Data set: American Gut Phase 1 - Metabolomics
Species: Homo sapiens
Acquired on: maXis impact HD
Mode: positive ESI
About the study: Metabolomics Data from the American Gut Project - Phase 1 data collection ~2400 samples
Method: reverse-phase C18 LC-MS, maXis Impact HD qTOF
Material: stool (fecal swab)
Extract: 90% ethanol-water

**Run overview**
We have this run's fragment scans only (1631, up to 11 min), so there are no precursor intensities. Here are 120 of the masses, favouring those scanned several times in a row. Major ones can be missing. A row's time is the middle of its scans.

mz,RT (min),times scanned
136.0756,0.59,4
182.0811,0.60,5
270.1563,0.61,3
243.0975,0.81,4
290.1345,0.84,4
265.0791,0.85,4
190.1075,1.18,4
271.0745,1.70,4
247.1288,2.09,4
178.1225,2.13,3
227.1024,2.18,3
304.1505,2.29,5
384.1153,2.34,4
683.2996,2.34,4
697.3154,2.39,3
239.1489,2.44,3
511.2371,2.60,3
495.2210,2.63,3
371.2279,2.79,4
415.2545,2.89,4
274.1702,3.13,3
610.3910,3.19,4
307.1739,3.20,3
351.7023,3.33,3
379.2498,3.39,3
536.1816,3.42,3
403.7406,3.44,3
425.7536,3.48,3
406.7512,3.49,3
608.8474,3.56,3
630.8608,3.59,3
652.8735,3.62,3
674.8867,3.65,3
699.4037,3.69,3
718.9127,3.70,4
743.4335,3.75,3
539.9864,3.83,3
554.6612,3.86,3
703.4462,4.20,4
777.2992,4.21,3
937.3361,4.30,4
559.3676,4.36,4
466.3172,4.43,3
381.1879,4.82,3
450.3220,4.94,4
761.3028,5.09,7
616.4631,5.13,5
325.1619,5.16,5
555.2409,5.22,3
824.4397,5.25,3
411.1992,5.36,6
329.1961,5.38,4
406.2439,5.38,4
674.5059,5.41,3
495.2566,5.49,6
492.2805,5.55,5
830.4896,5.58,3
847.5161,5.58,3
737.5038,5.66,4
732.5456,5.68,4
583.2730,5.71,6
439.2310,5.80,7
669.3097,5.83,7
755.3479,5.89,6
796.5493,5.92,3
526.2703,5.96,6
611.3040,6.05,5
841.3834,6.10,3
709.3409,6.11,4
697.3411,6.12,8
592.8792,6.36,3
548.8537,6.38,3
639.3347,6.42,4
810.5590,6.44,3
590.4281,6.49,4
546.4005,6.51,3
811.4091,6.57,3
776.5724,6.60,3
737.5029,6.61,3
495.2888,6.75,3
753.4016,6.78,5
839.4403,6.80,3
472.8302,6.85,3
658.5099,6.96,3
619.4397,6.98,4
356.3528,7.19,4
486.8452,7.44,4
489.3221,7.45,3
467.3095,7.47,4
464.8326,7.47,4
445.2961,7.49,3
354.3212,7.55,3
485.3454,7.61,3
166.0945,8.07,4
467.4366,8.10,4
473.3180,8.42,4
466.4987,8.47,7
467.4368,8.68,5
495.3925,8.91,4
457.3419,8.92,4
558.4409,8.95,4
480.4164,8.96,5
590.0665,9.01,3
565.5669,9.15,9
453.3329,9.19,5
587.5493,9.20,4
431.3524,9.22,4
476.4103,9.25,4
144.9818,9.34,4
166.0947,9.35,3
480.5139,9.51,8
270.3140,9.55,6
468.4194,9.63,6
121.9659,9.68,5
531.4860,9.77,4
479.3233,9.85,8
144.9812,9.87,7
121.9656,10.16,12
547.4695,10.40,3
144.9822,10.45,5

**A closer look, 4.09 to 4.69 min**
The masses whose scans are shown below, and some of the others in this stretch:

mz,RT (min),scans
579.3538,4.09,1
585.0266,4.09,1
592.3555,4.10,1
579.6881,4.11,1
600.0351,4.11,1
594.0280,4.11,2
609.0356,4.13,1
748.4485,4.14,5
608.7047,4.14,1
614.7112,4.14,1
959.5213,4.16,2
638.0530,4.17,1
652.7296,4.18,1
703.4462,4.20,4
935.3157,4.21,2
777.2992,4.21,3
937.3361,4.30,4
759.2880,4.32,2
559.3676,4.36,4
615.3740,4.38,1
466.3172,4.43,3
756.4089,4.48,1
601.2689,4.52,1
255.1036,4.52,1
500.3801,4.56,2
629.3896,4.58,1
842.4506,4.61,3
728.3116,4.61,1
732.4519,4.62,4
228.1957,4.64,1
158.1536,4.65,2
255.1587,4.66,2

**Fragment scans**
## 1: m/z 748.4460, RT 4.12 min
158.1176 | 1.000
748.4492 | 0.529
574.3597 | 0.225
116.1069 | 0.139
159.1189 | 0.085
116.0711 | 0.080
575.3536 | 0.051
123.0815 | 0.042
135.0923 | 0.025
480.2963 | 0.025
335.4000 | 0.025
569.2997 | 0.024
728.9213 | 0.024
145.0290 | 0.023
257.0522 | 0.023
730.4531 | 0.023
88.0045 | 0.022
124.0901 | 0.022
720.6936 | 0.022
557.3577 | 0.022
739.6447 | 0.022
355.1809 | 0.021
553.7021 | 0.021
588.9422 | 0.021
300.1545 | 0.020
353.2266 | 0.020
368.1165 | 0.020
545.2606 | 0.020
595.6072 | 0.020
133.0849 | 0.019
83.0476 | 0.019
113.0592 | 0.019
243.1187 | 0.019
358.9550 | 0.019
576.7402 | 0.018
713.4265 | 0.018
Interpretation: Ion C37H66NO14+, likely [M+H]+ of C37H65NO14; structure open. Class: Organooxygen compounds.
Peak formulas, by exact mass: 116.0711 C5H10NO2+; 116.1069 C6H14NO+; 158.1176 C8H16NO2+; 574.3597 C29H52NO10+ (C8H14O4 lost); 748.4492 C37H66NO14+ (precursor)
Structure candidates for C37H65NO14 [M+H]+, most likely first: 0.49 erythromycin E, CCC1OC(=O)C2COC3(CC(C)(OC)C(O)C(C)O3)OC2C(C)C(OC2OC(C)CC(N(C)C)C2O)C(C)(O)CC(C)C(=O)C(C)C(O)C1(C)O; 0.51 not listed

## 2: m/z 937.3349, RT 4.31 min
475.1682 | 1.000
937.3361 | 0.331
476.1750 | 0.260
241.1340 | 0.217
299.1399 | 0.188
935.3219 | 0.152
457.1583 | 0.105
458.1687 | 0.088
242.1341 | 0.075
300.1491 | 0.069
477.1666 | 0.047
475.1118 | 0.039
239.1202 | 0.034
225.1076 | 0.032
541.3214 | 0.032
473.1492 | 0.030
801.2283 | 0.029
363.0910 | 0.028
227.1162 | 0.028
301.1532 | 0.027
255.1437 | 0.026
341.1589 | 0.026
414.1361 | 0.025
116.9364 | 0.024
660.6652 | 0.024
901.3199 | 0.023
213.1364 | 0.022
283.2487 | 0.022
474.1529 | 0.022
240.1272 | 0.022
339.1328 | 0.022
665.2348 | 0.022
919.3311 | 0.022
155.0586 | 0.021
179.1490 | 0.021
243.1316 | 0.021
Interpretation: Ion C45H53N4O18+, likely [M+H]+ of C45H52N4O18; structure open.
Peak formulas, by exact mass: 241.1340 C15H17N2O+; 242.1341 C7H20N3O6+; 299.1399 C17H19N2O3+; 300.1491 C20H18N3+; 458.1687 C26H24N3O5+; 937.3361 C45H53N4O18+ (precursor)
Structure candidates for C45H52N4O18 [M+H]+, most likely first: 0.19 Bilirubin diglucuronide, C=CC1=C(C)C(=Cc2[nH]c(Cc3[nH]c(C=C4NC(=O)C(C)=C4C=C)c(C)c3CCC(=O)OC3OC(C(=O)O)C(O)C(O)C3O)c(CCC(=O)OC3OC(C(=O)O)C(O)C(O)C3O)c2C)NC1=O; 0.08 C=CC1=C(C)C(=CC2=NC(Cc3[nH]c(C=C4NC(=O)C(C)=C4C=C)c(C)c3CCC(=O)OC3OC(C(=O)O)C(O)C(O)C3O)C(CCC(=O)OC3OC(C(=O)O)C(O)C(O)C3O)=C2C)NC1=O; 0.73 not listed

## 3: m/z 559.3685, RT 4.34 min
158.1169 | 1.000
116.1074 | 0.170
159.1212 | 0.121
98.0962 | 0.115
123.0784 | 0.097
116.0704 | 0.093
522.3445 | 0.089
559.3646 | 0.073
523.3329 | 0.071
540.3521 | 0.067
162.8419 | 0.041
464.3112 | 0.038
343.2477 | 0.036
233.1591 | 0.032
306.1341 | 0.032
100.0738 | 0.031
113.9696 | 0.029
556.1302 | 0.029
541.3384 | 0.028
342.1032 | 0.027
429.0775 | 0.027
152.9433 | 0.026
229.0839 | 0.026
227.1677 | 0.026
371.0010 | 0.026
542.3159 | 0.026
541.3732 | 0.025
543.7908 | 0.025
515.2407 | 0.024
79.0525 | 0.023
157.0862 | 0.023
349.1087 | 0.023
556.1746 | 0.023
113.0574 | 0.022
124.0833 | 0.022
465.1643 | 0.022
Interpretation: By mass alone: 116.1074 C6H14NO+, 116.0704 C5H10NO2+, 98.0962 C6H12N+.

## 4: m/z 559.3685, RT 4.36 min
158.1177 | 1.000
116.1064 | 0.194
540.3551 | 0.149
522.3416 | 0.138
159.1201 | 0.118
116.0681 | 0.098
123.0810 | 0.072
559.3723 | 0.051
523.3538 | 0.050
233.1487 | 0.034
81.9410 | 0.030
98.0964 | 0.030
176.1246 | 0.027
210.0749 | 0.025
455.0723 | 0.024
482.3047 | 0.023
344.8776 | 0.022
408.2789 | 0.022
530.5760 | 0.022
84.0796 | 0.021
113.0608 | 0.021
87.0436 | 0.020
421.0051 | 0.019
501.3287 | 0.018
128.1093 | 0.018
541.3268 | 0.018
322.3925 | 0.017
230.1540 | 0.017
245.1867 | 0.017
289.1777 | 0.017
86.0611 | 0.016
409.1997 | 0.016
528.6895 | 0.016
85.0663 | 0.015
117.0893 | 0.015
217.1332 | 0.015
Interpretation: By mass alone: 158.1177 C8H16NO2+, 123.0810 C8H11O+.

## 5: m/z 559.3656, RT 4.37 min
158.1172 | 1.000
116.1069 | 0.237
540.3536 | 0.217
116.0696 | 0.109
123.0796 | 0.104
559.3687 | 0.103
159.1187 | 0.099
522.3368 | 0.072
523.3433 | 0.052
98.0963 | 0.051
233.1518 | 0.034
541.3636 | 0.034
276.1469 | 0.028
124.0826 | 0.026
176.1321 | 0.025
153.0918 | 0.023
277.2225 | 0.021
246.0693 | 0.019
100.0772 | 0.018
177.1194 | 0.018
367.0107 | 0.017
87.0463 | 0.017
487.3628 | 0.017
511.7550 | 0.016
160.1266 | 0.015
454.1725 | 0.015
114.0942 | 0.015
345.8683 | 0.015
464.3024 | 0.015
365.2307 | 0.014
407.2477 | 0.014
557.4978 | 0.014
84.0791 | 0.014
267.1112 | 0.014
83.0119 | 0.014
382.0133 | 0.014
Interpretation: By mass alone: 116.0696 C5H10NO2+, 98.0963 C6H12N+.

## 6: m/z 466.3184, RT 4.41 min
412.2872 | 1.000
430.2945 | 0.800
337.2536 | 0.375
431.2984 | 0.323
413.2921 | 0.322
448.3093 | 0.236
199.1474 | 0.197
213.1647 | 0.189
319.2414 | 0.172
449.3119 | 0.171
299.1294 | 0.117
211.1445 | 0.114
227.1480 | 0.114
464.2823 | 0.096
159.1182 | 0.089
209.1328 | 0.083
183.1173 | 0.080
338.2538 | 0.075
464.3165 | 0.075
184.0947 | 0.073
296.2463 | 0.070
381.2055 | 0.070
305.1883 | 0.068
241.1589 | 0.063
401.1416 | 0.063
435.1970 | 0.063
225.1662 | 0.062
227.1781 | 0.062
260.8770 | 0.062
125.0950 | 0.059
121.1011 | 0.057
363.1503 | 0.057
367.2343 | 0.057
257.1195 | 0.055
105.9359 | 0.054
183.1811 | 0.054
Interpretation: The ion is C26H44NO6+.

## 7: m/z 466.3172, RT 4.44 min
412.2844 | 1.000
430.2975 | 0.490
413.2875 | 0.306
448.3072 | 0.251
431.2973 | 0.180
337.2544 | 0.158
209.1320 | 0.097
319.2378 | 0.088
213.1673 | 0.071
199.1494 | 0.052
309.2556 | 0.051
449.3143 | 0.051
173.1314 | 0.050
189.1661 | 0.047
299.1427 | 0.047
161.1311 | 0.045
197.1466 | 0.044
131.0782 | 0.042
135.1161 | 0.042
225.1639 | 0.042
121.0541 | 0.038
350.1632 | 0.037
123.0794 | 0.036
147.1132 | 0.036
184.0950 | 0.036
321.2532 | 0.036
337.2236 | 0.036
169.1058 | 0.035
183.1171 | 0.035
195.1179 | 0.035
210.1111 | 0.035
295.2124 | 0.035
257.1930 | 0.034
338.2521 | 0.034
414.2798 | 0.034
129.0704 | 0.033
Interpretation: [M+H]+ of C26H43NO6; best candidate, uncertain: glycocholic acid, CC(CCC(=O)NCC(=O)O)C1CCC2C3C(O)CC4CC(O)CCC4(C)C3CC(O)C12C. Class: Steroids and steroid derivatives.
Peak formulas, by exact mass: 135.1161 C10H15+; 173.1314 C13H17+; 209.1320 C16H17+; 225.1639 C17H21+; 309.2556 C23H33+; 412.2844 C26H38NO3+ (3 H2O lost); 448.3072 C26H42NO5+ (H2O lost)
Structure candidates for C26H43NO6 [M+H]+, most likely first: 0.68 glycocholic acid, CC(CCC(=O)NCC(=O)O)C1CCC2C3C(O)CC4CC(O)CCC4(C)C3CC(O)C12C; 0.04 CC(CCC(=O)NCC(=O)O)C1CCC2C3(O)CCC4CC(O)CCC4(C)C3CC(O)C12C; 0.28 not listed

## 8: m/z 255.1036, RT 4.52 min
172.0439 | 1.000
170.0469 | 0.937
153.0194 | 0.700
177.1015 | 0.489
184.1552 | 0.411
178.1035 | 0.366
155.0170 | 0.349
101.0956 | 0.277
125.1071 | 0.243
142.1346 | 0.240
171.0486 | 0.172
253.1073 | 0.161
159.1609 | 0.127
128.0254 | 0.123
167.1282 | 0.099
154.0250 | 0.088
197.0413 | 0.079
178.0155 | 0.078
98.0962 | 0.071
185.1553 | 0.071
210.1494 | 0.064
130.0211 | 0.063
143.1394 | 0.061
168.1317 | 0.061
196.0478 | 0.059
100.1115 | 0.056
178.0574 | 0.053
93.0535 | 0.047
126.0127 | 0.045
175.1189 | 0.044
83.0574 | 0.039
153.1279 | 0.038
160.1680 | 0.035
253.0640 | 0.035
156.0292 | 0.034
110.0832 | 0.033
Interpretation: Unassigned.

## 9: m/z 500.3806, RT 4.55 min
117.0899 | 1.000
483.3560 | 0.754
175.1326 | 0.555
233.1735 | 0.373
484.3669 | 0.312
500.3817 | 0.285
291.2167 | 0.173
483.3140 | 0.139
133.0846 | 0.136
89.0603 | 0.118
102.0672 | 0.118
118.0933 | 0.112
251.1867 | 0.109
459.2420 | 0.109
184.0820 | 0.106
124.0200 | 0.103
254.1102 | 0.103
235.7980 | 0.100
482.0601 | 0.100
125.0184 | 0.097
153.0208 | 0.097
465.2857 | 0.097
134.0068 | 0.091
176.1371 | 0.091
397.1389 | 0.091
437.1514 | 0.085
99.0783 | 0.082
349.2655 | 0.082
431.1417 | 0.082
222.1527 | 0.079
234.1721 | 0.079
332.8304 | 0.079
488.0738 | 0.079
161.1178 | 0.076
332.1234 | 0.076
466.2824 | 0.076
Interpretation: [M+NH4]+ of C24H50O9; best candidate, uncertain: PPG (8), CC(O)COC(C)COC(C)COC(C)COC(C)COC(C)COC(C)COC(C)CO.
Peak formulas, by exact mass: 89.0603 C4H9O2+; 117.0899 C6H13O2+; 161.1178 C8H17O3+; 175.1326 C9H19O3+; 184.0820 C5H14NO6+; 233.1735 C12H25O4+; 251.1867 C15H25NO2+•; 500.3817 C24H54NO9+ (precursor)
Structure candidates for C24H50O9 [M+NH4]+, most likely first: 0.52 PPG (8), CC(O)COC(C)COC(C)COC(C)COC(C)COC(C)COC(C)COC(C)CO; 0.48 not listed

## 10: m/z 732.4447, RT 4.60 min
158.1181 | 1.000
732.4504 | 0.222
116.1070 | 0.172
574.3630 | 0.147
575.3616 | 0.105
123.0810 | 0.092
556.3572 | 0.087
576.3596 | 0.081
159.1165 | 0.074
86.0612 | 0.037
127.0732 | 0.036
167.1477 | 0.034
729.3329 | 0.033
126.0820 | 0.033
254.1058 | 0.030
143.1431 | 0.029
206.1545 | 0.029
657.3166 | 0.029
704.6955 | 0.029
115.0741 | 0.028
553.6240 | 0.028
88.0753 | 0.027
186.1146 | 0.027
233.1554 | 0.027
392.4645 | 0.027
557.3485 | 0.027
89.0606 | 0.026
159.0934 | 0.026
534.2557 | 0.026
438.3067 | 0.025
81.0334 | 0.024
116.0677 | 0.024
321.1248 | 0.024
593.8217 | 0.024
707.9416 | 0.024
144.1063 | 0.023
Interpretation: By mass alone: 159.1165 C12H15+, 158.1181 C8H16NO2+, 123.0810 C8H11O+, 116.1070 C6H14NO+.

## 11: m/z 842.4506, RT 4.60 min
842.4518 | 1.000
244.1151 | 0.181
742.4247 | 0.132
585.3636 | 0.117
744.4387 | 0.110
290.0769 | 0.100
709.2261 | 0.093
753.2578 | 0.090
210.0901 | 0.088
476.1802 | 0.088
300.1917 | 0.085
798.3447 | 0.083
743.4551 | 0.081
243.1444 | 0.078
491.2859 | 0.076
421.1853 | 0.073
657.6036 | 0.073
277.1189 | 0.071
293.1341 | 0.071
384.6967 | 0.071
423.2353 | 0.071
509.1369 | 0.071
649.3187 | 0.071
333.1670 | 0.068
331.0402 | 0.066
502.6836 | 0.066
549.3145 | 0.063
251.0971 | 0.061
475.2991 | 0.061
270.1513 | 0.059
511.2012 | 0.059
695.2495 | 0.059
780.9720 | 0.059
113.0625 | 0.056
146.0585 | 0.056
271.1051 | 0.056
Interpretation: Best ion formula, uncertain: C42H68NO16+. Another ion of the same compound would help confirm this.

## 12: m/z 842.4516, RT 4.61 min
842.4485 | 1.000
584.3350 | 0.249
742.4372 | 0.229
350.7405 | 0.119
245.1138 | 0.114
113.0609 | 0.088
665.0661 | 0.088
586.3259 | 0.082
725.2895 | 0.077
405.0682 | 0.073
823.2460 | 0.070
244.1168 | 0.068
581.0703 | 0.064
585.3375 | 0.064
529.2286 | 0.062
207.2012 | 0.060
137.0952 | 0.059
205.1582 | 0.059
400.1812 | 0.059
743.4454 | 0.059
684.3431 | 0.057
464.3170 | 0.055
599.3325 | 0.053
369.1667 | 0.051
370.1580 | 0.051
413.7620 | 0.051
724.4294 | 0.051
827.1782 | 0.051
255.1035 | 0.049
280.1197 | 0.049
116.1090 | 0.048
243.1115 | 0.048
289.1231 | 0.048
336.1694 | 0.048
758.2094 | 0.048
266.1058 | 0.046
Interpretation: Best ion formula, uncertain: C42H68NO16+. Another ion of the same compound would help confirm this.

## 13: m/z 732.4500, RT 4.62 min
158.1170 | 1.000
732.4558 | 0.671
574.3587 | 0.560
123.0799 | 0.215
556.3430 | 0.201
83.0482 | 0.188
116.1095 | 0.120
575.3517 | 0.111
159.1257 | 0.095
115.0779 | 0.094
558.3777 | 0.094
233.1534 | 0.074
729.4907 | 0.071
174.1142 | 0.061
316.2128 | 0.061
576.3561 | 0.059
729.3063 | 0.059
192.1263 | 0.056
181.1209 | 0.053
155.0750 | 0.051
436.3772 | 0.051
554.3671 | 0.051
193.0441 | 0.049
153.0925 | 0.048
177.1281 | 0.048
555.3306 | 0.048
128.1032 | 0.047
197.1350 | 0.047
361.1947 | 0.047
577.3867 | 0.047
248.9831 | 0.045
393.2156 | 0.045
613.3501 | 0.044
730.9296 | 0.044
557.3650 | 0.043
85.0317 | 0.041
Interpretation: Best ion formula, uncertain: C37H66NO13+.
Peak formulas, by exact mass: 83.0482 C5H7O+; 123.0799 C8H11O+; 158.1170 C8H16NO2+; 177.1281 C12H17O+; 181.1209 C11H17O2+; 233.1534 C15H21O2+; 316.2128 C16H30NO5+; 361.1947 C28H25+; 436.3772 C27H50NO3+; 554.3671 C30H52NO8+ (C7H14O5 lost); 557.3650 C30H53O9+ (C7H13NO4 lost); 574.3587 C29H52NO10+ (C8H14O3 lost); 576.3561 C25H54NO13+ (C12H12 lost); 732.4558 C37H66NO13+ (precursor)

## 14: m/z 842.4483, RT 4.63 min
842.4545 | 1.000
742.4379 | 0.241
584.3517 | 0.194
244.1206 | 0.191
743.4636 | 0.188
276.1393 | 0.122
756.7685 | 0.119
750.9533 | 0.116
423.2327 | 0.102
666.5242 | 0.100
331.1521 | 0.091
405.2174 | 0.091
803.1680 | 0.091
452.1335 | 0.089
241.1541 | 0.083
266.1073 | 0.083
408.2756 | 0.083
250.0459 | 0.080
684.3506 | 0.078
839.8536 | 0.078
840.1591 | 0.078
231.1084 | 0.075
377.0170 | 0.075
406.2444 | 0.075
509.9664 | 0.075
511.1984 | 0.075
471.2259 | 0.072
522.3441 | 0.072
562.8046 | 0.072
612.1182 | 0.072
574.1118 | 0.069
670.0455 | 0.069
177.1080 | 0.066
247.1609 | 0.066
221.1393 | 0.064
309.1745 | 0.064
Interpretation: Best ion formula, uncertain: C42H68NO16+. Another ion of the same compound would help confirm this.
Peak formulas, by exact mass: 221.1393 C10H21O5+; 250.0459 C12H10O6+•; 266.1073 C21H14+•; 276.1393 C19H18NO+; 331.1521 C19H23O5+; 406.2444 C19H36NO8+; 408.2756 C23H38NO5+; 423.2327 C30H31O2+; 452.1335 C24H22NO8+; 471.2259 C26H33NO7+•; 511.1984 C21H35O14+; 522.3441 C29H48NO7+; 584.3517 C31H52O10+•; 684.3506 C31H56O16+•; 742.4379 C38H64NO13+ (C4H4O3 lost); 842.4545 C42H68NO16+ (precursor)

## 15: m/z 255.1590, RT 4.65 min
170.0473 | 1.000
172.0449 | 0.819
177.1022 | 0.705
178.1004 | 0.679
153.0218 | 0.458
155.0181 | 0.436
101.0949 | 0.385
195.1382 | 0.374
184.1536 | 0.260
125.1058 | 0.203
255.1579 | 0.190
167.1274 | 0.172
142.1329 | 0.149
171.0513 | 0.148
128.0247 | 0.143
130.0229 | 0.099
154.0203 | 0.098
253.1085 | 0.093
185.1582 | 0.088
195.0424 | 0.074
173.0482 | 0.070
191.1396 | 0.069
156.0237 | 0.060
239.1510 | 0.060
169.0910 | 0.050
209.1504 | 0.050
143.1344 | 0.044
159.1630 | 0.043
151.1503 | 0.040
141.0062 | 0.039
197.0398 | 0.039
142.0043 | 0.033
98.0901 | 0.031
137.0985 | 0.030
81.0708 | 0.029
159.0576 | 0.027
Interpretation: Best ion formula, uncertain: C14H23O4+. This scan alone may not settle the call. Some main peaks are unassigned, so the spectrum may be mixed.

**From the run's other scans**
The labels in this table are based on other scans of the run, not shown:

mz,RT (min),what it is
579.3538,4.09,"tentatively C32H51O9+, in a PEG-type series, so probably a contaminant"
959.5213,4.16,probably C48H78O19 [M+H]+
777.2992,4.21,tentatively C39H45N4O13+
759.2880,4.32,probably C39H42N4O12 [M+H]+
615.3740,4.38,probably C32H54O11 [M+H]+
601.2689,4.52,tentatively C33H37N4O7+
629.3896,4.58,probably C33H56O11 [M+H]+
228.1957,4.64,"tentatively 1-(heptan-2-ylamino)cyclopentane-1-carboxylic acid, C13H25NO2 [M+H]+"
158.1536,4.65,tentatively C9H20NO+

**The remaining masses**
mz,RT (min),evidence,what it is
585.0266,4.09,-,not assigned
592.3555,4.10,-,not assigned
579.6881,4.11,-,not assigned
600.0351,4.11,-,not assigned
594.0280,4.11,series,"likely an ethoxylated polymer, in a series 44.026 Da apart in neutral mass"
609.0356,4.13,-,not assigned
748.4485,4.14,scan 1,probably C37H65NO14 [M+H]+
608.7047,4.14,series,"likely an ethoxylated polymer, in a series 44.026 Da apart in neutral mass"
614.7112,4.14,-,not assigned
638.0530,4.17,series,"likely an ethoxylated polymer, in a series 44.026 Da apart in neutral mass"
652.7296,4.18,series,"likely an ethoxylated polymer, in a series 44.026 Da apart in neutral mass"
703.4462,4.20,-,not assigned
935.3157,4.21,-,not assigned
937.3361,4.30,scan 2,probably C45H52N4O18 [M+H]+
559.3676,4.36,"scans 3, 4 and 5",not assigned
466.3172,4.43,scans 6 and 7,"tentatively glycocholic acid, C26H43NO6 [M+H]+"
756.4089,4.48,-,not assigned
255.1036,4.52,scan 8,not assigned
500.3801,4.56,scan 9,"tentatively PPG (8), C24H50O9 [M+NH4]+, usually a lab contaminant"
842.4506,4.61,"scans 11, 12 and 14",tentatively C42H68NO16+
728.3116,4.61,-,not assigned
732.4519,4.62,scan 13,tentatively C37H66NO13+
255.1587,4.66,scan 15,tentatively C14H23O4+ (the spectrum may be mixed)